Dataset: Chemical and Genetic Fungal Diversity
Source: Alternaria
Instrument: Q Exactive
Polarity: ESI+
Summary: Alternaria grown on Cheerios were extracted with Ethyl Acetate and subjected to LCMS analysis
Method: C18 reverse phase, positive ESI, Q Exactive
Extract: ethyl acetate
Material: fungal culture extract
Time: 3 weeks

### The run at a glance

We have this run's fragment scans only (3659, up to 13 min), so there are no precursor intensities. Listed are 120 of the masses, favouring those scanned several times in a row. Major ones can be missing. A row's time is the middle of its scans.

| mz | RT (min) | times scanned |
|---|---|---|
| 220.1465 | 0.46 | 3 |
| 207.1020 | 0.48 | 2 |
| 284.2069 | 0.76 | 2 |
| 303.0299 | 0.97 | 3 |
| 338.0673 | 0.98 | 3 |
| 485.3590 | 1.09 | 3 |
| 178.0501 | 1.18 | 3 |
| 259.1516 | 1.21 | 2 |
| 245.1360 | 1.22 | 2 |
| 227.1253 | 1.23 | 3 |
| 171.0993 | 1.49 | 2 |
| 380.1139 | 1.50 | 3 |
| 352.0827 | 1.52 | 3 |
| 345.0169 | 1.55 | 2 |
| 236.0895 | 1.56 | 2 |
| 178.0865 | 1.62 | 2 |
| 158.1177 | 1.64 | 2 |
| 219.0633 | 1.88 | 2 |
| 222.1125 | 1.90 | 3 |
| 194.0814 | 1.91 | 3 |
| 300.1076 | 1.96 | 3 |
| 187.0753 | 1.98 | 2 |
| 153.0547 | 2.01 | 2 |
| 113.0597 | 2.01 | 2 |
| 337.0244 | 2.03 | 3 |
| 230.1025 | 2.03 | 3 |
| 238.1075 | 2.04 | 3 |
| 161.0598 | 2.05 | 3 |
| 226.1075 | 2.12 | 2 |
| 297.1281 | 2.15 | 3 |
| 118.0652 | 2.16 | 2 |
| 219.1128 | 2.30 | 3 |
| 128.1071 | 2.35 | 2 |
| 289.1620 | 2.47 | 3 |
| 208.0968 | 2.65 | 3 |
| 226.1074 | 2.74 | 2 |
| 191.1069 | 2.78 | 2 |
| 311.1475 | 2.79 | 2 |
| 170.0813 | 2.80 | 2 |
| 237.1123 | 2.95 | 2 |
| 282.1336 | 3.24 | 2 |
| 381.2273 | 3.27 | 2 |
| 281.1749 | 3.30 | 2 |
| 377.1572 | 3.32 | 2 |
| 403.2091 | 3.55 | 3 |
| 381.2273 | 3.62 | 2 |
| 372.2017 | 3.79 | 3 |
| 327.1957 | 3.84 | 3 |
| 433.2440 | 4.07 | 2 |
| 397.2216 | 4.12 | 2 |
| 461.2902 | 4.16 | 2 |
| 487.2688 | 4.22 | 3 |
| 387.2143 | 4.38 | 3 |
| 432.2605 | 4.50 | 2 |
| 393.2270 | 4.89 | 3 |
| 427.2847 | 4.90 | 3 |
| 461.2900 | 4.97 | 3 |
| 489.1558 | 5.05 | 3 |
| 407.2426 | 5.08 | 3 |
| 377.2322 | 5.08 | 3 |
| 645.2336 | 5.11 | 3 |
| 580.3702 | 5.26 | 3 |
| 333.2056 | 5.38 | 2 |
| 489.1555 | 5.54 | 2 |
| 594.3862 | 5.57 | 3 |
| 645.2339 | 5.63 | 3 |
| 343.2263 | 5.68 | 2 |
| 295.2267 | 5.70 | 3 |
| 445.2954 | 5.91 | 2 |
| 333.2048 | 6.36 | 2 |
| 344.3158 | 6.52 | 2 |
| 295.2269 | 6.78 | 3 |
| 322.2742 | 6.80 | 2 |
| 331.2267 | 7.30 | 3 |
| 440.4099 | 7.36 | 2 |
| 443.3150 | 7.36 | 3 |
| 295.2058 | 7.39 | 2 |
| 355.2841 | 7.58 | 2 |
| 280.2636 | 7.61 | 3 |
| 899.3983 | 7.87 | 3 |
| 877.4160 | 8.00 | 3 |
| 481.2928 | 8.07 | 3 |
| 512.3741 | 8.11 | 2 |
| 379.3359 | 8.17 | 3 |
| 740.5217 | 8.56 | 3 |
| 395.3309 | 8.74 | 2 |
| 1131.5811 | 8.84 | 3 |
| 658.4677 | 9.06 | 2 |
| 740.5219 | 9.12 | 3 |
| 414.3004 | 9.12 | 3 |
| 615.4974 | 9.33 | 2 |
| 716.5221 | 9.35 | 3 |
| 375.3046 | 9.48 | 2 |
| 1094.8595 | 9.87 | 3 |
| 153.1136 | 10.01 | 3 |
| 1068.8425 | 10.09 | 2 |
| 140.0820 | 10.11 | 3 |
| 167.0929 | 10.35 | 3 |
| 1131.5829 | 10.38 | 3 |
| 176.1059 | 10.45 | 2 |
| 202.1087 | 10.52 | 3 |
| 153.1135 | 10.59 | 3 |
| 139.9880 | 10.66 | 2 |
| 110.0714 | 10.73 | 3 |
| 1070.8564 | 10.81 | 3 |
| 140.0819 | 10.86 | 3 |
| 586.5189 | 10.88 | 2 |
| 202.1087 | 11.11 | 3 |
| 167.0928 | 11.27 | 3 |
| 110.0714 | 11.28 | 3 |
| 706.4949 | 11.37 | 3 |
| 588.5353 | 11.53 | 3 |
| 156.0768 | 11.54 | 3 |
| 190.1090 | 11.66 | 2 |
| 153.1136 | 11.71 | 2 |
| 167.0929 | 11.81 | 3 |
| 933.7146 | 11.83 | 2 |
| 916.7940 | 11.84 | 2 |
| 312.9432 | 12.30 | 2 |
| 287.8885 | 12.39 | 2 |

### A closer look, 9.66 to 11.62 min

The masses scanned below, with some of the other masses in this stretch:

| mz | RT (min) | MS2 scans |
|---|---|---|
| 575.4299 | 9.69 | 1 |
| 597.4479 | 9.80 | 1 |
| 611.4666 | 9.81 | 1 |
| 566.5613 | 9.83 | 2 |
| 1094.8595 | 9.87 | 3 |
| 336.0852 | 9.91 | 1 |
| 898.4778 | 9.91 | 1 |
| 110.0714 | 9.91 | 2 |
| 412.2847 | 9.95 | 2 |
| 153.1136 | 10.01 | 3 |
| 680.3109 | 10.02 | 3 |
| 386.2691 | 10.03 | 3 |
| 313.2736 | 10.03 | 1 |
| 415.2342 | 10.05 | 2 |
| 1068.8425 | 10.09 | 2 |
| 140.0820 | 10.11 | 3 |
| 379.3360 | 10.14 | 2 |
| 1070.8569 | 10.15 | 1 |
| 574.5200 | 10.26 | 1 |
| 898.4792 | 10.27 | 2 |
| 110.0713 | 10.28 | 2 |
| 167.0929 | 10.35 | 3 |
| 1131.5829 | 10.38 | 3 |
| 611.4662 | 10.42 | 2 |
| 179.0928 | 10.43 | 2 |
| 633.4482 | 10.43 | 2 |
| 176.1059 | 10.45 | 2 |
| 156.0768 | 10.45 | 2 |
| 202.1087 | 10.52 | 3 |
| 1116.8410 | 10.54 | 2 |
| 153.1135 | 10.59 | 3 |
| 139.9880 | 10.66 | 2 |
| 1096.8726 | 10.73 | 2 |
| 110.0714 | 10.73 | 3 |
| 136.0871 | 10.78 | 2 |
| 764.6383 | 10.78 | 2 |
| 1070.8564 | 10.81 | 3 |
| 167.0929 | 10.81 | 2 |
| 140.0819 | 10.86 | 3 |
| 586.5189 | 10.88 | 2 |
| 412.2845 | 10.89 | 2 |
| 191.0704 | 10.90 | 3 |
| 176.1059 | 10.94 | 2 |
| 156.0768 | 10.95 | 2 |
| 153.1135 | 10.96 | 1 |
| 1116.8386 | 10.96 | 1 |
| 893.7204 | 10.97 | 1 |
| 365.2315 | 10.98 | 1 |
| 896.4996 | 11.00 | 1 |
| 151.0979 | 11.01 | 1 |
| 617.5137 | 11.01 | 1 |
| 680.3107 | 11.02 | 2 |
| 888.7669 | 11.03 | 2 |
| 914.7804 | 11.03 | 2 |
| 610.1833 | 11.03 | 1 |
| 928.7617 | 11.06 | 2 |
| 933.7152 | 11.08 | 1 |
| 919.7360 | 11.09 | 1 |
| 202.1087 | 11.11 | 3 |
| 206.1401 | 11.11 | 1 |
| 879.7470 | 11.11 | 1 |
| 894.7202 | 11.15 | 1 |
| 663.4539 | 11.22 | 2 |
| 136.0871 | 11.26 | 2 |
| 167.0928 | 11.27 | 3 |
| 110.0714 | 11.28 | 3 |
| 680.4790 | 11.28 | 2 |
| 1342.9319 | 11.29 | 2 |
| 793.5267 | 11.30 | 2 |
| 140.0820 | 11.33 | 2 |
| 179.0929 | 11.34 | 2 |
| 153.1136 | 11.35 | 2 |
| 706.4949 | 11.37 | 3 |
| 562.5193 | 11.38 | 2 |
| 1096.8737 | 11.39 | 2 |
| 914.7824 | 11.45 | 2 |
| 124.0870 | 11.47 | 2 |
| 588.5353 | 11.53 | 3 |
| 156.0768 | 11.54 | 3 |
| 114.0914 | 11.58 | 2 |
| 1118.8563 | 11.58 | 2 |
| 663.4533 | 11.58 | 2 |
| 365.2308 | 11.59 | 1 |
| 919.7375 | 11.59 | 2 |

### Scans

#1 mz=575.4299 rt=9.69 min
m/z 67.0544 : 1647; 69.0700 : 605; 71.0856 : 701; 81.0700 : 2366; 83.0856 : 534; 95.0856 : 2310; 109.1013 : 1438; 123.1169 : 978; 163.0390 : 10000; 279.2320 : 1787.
Tentative composition C35H59O6+. (p = 0.69).
Fragment ions: m/z 67.0544 C5H7+; m/z 69.0700 C5H9+; m/z 71.0856 C5H11+; m/z 81.0700 C6H9+; m/z 83.0856 C6H11+; m/z 95.0856 C7H11+; m/z 109.1013 C8H13+; m/z 123.1169 C9H15+; m/z 163.0390 C9H7O3+; m/z 279.2320 C18H31O2+

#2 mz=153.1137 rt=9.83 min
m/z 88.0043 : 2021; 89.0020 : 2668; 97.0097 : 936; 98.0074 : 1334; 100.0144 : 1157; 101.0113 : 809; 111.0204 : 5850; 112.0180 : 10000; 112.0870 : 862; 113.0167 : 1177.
Ion formula C7H13N4+; adduct and structure open. A better scan would help confirm this. Some main peaks are unassigned, so the spectrum may be mixed.

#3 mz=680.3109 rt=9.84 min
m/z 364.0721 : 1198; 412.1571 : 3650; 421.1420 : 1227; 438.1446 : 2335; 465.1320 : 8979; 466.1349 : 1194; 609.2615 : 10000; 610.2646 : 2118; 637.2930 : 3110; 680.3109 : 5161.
No confident formula. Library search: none.

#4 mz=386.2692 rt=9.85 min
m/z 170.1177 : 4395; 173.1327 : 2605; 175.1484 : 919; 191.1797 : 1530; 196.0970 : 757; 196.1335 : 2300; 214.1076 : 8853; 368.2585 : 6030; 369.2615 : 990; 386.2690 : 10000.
C24H36NO3+; most likely C24H35NO3 as [M+H]+. No structure assigned. (p = 0.92).
Fragment ions: m/z 170.1177 C9H16NO2+; m/z 173.1327 C13H17+; m/z 175.1484 C13H19+; m/z 191.1797 C14H23+; m/z 196.0970 C10H14NO3+; m/z 196.1335 C11H18NO2+; m/z 368.2585 C24H34NO2+; m/z 386.2690 precursor

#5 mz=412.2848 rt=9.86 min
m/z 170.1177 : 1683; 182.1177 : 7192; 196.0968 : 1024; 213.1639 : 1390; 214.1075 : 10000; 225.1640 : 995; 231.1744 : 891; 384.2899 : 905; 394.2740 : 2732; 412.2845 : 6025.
Ion formula C26H38NO3+; adduct and structure open. (p = 0.99). Class: Prenol lipids.
Fragment ions: m/z 170.1177 C9H16NO2+; m/z 182.1177 C10H16NO2+; m/z 196.0968 C10H14NO3+; m/z 213.1639 C16H21+; m/z 225.1640 C17H21+; m/z 231.1744 C16H23O+; m/z 384.2899 C25H38NO2+; m/z 394.2740 C26H36NO2+; m/z 412.2845 precursor

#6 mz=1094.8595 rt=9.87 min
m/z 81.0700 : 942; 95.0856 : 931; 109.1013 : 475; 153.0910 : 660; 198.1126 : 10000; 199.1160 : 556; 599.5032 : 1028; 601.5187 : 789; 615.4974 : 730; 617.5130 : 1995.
Fragments with one fitting formula: 95.0856 C7H11+, 81.0700 C6H9+. No confident formula. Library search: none.

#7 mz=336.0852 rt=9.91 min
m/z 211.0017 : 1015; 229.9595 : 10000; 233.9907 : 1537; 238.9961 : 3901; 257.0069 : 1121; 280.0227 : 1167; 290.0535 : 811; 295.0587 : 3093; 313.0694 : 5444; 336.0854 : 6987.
Mass differences fit C4H8 to 280.0227. No confident formula. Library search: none.

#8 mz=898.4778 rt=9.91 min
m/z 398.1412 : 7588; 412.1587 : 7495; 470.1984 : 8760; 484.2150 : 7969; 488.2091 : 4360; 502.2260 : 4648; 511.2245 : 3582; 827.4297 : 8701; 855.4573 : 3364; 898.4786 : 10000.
No confident formula. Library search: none.

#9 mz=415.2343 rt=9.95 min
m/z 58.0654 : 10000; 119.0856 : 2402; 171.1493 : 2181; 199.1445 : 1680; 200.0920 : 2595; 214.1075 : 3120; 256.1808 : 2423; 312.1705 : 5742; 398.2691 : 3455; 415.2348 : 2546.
[M+H]+ of C22H30N4O4; probably Tentoxin, CC(C)CC1NC(=O)C(C)N(C)C(=O)CNC(=O)C(=Cc2ccccc2)N(C)C1=O or a near isomer. (p = 0.71). Class: Carboxylic acids and derivatives.
Fragment ions: m/z 58.0654 C3H8N+; m/z 119.0856 C9H11+; m/z 171.1493 C9H19N2O+; m/z 199.1445 C10H19N2O2+; m/z 200.0920 C9H14NO4+; m/z 214.1075 C10H16NO4+; m/z 256.1808 C16H22N3+; m/z 312.1705 C18H22N3O2+; m/z 415.2348 precursor

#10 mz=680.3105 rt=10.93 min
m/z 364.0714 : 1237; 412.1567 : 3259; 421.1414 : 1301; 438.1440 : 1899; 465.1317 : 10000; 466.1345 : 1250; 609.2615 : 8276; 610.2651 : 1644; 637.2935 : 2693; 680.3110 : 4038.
No confident formula. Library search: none.

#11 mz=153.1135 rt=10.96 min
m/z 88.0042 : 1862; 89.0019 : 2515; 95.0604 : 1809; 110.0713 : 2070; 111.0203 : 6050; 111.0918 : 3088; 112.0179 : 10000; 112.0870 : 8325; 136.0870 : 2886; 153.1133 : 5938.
Ion formula C7H13N4+; adduct and structure open.

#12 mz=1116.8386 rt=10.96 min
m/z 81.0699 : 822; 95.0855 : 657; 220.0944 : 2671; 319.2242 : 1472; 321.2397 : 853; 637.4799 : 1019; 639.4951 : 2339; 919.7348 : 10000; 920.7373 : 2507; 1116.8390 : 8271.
Fragments with one fitting formula: 95.0855 C7H11+, 81.0699 C6H9+. No confident formula. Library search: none.

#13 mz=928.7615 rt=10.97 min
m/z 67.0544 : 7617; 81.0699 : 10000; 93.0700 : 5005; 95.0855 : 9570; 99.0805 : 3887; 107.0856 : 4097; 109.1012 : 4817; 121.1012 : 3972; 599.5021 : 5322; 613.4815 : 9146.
Tentative composition C57H102NO8+.
Fragment ions: m/z 67.0544 C5H7+; m/z 81.0699 C6H9+; m/z 93.0700 C7H9+; m/z 95.0855 C7H11+; m/z 99.0805 C6H11O+; m/z 107.0856 C8H11+; m/z 109.1012 C8H13+; m/z 121.1012 C9H13+; m/z 599.5021 C39H67O4+; m/z 613.4815 C39H65O5+

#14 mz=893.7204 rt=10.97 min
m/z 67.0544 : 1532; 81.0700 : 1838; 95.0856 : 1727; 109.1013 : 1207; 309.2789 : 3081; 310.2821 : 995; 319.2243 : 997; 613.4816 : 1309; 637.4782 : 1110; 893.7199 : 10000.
Tentative composition C55H98NaO7+.
Fragment ions: m/z 67.0544 C5H7+; m/z 81.0700 C6H9+; m/z 95.0856 C7H11+; m/z 109.1013 C8H13+; m/z 309.2789 C20H37O2+; m/z 319.2243 C18H32NaO3+; m/z 893.7199 precursor

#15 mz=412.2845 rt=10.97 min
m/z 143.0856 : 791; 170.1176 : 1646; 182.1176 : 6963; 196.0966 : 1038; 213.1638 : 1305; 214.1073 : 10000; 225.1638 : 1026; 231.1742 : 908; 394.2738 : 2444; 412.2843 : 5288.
Ion formula C26H38NO3+; adduct and structure open. (p = 0.99). Class: Prenol lipids.
Fragment ions: m/z 143.0856 C11H11+; m/z 170.1176 C9H16NO2+; m/z 182.1176 C10H16NO2+; m/z 196.0966 C10H14NO3+; m/z 213.1638 C16H21+; m/z 225.1638 C17H21+; m/z 231.1742 C16H23O+; m/z 394.2738 C26H36NO2+; m/z 412.2843 precursor

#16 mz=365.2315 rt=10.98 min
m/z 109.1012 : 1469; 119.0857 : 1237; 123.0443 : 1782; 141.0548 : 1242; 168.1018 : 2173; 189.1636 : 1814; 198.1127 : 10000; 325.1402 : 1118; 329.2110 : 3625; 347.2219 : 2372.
C21H33O5+; most likely C21H32O5 as [M+H]+. No structure assigned. (p = 0.96).
Fragment ions: m/z 109.1012 C8H13+; m/z 119.0857 C9H11+; m/z 123.0443 C7H7O2+; m/z 141.0548 C7H9O3+; m/z 189.1636 C14H21+; m/z 329.2110 C21H29O3+; m/z 347.2219 C21H31O4+

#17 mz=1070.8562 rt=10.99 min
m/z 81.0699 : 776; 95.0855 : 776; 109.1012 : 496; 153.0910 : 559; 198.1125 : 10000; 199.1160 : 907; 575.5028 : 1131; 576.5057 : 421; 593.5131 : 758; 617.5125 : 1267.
Fragments with one fitting formula: 95.0855 C7H11+, 81.0699 C6H9+. No confident formula. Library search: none.

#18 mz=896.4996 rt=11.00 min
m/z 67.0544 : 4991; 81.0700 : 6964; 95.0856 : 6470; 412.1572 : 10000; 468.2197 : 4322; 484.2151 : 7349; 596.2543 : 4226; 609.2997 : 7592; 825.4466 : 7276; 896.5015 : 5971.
Fragments with one fitting formula: 95.0856 C7H11+, 81.0700 C6H9+, 67.0544 C5H7+. No confident formula. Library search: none.

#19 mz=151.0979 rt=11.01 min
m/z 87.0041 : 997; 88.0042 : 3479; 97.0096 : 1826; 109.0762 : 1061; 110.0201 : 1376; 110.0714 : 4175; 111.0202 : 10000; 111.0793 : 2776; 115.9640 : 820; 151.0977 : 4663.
Tentative composition C7H11N4+. Some main peaks are unassigned, so the spectrum may be mixed.

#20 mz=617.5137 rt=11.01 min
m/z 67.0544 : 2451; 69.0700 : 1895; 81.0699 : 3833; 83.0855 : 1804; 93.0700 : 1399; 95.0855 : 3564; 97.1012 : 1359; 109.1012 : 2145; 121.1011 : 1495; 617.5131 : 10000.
Tentative composition C39H69O5+.
Fragment ions: m/z 67.0544 C5H7+; m/z 69.0700 C5H9+; m/z 81.0699 C6H9+; m/z 83.0855 C6H11+; m/z 93.0700 C7H9+; m/z 95.0855 C7H11+; m/z 97.1012 C7H13+; m/z 109.1012 C8H13+; m/z 121.1011 C9H13+; m/z 617.5131 precursor

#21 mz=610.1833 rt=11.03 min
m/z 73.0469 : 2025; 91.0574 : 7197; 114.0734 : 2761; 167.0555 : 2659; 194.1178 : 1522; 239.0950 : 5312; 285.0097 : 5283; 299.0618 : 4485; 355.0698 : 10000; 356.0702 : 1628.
Reads as siloxane background ion. (p = 0.95)

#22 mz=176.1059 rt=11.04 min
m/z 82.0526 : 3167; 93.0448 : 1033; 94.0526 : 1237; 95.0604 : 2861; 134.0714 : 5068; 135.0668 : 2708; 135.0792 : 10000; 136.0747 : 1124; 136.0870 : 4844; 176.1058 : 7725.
Fragments with one fitting formula: 136.0870 C7H10N3+, 135.0668 C6H7N4+, 134.0714 C7H8N3+. No confident formula. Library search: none.

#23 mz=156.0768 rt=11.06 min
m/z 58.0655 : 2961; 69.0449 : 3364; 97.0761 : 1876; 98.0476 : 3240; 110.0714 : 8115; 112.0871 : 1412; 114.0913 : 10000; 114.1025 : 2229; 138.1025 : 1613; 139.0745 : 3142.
Ion formula C6H10N3O2+; adduct and structure open. (p = 0.97).
Fragment ions: m/z 58.0655 C3H8N+; m/z 69.0449 C3H5N2+; m/z 97.0761 C5H9N2+; m/z 110.0714 C5H8N3+; m/z 112.0871 C5H10N3+; m/z 139.0745 C6H9N3O+•

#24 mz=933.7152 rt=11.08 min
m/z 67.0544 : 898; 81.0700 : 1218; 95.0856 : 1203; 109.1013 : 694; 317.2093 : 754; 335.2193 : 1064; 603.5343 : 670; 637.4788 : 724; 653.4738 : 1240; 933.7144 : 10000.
Tentative composition C57H98NaO8+.
Fragment ions: m/z 67.0544 C5H7+; m/z 81.0700 C6H9+; m/z 95.0856 C7H11+; m/z 109.1013 C8H13+; m/z 317.2093 C18H30NaO3+; m/z 335.2193 C18H32NaO4+; m/z 637.4788 C39H66NaO5+; m/z 653.4738 C39H66NaO6+; m/z 933.7144 precursor

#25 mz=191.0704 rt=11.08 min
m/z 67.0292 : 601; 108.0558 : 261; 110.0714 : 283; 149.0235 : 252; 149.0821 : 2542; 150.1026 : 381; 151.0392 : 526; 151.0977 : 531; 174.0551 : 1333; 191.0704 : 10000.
Tentative composition C11H11O3+. This ion alone may not settle the call.

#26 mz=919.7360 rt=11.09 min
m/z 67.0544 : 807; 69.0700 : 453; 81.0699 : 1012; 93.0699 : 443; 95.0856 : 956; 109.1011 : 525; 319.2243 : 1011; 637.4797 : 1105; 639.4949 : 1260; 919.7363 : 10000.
C57H100NaO7+; most likely C57H100O7 as [M+Na]+. No structure assigned. (p = 0.76).
Fragment ions: m/z 67.0544 C5H7+; m/z 69.0700 C5H9+; m/z 81.0699 C6H9+; m/z 93.0699 C7H9+; m/z 95.0856 C7H11+; m/z 109.1011 C8H13+; m/z 319.2243 C18H32NaO3+; m/z 637.4797 C39H66NaO5+; m/z 639.4949 C39H68NaO5+; m/z 919.7363 precursor

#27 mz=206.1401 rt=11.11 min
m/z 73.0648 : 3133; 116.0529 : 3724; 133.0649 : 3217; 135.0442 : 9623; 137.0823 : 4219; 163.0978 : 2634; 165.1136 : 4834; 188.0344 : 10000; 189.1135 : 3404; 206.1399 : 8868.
Tentative composition C10H16N5+. This ion alone may not settle the call.

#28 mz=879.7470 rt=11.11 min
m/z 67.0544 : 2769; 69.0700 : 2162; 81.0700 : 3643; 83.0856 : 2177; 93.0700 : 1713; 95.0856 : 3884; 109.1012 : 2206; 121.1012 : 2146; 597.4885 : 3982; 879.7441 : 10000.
Tentative composition C57H99O6+. (p = 0.65).
Fragment ions: m/z 67.0544 C5H7+; m/z 69.0700 C5H9+; m/z 81.0700 C6H9+; m/z 83.0856 C6H11+; m/z 93.0700 C7H9+; m/z 95.0856 C7H11+; m/z 109.1012 C8H13+; m/z 121.1012 C9H13+; m/z 597.4885 C39H65O4+; m/z 879.7441 precursor

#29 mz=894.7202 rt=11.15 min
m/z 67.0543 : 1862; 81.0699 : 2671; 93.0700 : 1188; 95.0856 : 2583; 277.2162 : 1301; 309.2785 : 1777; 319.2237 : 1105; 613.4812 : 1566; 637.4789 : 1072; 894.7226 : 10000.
Tentative composition C55H98NaO7+.

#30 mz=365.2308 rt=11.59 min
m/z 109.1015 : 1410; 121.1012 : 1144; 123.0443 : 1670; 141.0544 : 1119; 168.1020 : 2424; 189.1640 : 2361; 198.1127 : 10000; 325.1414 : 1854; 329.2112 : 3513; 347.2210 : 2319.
C21H33O5+; most likely C21H32O5 as [M+H]+. No structure assigned. (p = 0.96).
Fragment ions: m/z 109.1015 C8H13+; m/z 121.1012 C9H13+; m/z 123.0443 C7H7O2+; m/z 141.0544 C7H9O3+; m/z 189.1640 C14H21+; m/z 329.2112 C21H29O3+; m/z 347.2210 C21H31O4+

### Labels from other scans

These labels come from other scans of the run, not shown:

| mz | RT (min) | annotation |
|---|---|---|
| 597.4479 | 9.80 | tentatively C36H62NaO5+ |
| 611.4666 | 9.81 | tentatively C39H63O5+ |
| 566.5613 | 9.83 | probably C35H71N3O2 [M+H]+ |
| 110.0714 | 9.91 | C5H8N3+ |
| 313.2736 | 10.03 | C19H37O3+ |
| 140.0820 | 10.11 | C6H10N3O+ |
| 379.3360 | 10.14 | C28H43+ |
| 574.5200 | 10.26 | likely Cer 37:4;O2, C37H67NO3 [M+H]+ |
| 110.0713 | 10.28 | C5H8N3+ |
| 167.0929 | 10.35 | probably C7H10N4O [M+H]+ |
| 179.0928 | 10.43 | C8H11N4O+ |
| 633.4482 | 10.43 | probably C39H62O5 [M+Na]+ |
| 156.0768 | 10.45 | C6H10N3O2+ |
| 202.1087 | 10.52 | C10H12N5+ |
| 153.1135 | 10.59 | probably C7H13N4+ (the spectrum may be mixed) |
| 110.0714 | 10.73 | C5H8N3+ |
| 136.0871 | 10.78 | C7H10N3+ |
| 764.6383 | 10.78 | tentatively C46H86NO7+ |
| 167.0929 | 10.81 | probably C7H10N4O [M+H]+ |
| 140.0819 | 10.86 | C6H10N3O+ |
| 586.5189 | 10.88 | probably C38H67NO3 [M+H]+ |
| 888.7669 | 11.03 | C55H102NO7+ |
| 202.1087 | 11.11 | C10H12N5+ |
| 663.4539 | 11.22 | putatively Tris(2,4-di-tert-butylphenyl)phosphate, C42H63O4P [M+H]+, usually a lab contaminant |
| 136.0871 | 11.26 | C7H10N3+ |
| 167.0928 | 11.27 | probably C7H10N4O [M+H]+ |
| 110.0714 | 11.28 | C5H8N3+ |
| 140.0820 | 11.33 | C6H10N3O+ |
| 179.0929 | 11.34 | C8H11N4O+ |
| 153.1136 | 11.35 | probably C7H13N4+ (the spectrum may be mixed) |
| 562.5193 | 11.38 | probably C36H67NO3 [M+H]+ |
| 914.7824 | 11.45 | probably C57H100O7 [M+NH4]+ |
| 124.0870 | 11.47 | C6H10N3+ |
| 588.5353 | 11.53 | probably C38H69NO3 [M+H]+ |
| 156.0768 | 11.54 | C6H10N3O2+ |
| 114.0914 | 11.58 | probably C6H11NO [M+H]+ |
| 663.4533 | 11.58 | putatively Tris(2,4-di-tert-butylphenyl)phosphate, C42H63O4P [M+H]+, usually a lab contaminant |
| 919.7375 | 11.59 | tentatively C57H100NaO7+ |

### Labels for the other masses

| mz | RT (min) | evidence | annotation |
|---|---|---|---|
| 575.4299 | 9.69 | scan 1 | tentatively C35H59O6+ |
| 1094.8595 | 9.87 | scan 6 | unknown |
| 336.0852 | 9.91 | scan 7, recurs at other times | unknown (perhaps background, or a peak's tail) |
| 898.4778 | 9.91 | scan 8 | unknown |
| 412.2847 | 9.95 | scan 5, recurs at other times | C26H38NO3+ (perhaps background, or a peak's tail) |
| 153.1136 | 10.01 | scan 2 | probably C7H13N4+ (the spectrum may be mixed) |
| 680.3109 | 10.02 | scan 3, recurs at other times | unknown (perhaps background, or a peak's tail) |
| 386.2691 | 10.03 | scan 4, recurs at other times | probably C24H35NO3 [M+H]+ (perhaps background, or a peak's tail) |
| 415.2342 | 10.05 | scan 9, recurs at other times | likely Tentoxin or an isomer, C22H30N4O4 [M+H]+ (perhaps background, or a peak's tail) |
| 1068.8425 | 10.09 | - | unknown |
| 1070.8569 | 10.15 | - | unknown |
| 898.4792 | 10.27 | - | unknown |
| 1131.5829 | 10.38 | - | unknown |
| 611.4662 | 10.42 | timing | probably [M+H]+ of the molecule that gives 633.4482 (C39H62O5) |
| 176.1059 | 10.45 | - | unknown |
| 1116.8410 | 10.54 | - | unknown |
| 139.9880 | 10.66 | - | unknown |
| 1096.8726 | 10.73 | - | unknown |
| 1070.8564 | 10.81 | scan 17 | unknown |
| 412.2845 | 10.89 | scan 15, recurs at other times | C26H38NO3+ (perhaps background, or a peak's tail) |
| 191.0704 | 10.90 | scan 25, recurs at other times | tentatively C11H11O3+ (perhaps background, or a peak's tail) |
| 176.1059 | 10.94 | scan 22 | unknown |
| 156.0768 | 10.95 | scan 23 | C6H10N3O2+ |
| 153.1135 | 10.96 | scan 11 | probably C7H13N4+ |
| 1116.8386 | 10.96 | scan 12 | unknown |
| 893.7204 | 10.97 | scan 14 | tentatively C55H98NaO7+ |
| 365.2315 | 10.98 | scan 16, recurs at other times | probably C21H32O5 [M+H]+ (perhaps background, or a peak's tail) |
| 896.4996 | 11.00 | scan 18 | unknown |
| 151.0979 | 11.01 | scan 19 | tentatively C7H11N4+ (the spectrum may be mixed) |
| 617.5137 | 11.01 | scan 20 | tentatively C39H69O5+ |
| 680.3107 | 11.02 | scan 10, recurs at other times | unknown (perhaps background, or a peak's tail) |
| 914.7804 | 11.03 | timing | probably [M+NH4]+ of the molecule that gives 919.7360 (C57H100O7) |
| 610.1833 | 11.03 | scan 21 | probably a siloxane background ion |
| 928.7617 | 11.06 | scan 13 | tentatively C57H102NO8+ |
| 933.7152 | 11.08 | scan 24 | tentatively C57H98NaO8+ |
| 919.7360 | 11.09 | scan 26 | probably C57H100O7 [M+Na]+ |
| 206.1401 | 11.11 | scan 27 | tentatively C10H16N5+ |
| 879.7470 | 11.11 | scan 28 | tentatively C57H99O6+ |
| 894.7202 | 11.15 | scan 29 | perhaps an isotope peak of C55H98NaO7+ |
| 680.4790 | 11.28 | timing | probably [M+NH4]+ of the molecule that gives 663.4539 (putatively Tris(2,4-di-tert-butylphenyl)phosphate), usually a lab contaminant |
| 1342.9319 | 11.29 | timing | probably [2M+NH4]+ of the molecule that gives 663.4539 (putatively Tris(2,4-di-tert-butylphenyl)phosphate), usually a lab contaminant |
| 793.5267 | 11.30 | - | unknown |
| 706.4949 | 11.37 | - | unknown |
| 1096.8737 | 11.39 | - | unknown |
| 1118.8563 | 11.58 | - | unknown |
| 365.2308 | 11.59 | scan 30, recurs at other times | probably C21H32O5 [M+H]+ (perhaps background, or a peak's tail) |

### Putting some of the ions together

- At 10.43 min, 2 masses probably come from one molecule, C39H62O5: 633.4482 [M+Na]+ and 611.4662 [M+H]+.
- At 11.09 min, 2 masses probably come from one molecule, C57H100O7: 919.7360 [M+Na]+ and 914.7804 [M+NH4]+.
- At 11.22 min, 3 masses probably come from one molecule, putatively Tris(2,4-di-tert-butylphenyl)phosphate (C42H63O4P), usually a lab contaminant: 663.4539 [M+H]+, 680.4790 [M+NH4]+ and 1342.9319 [2M+NH4]+.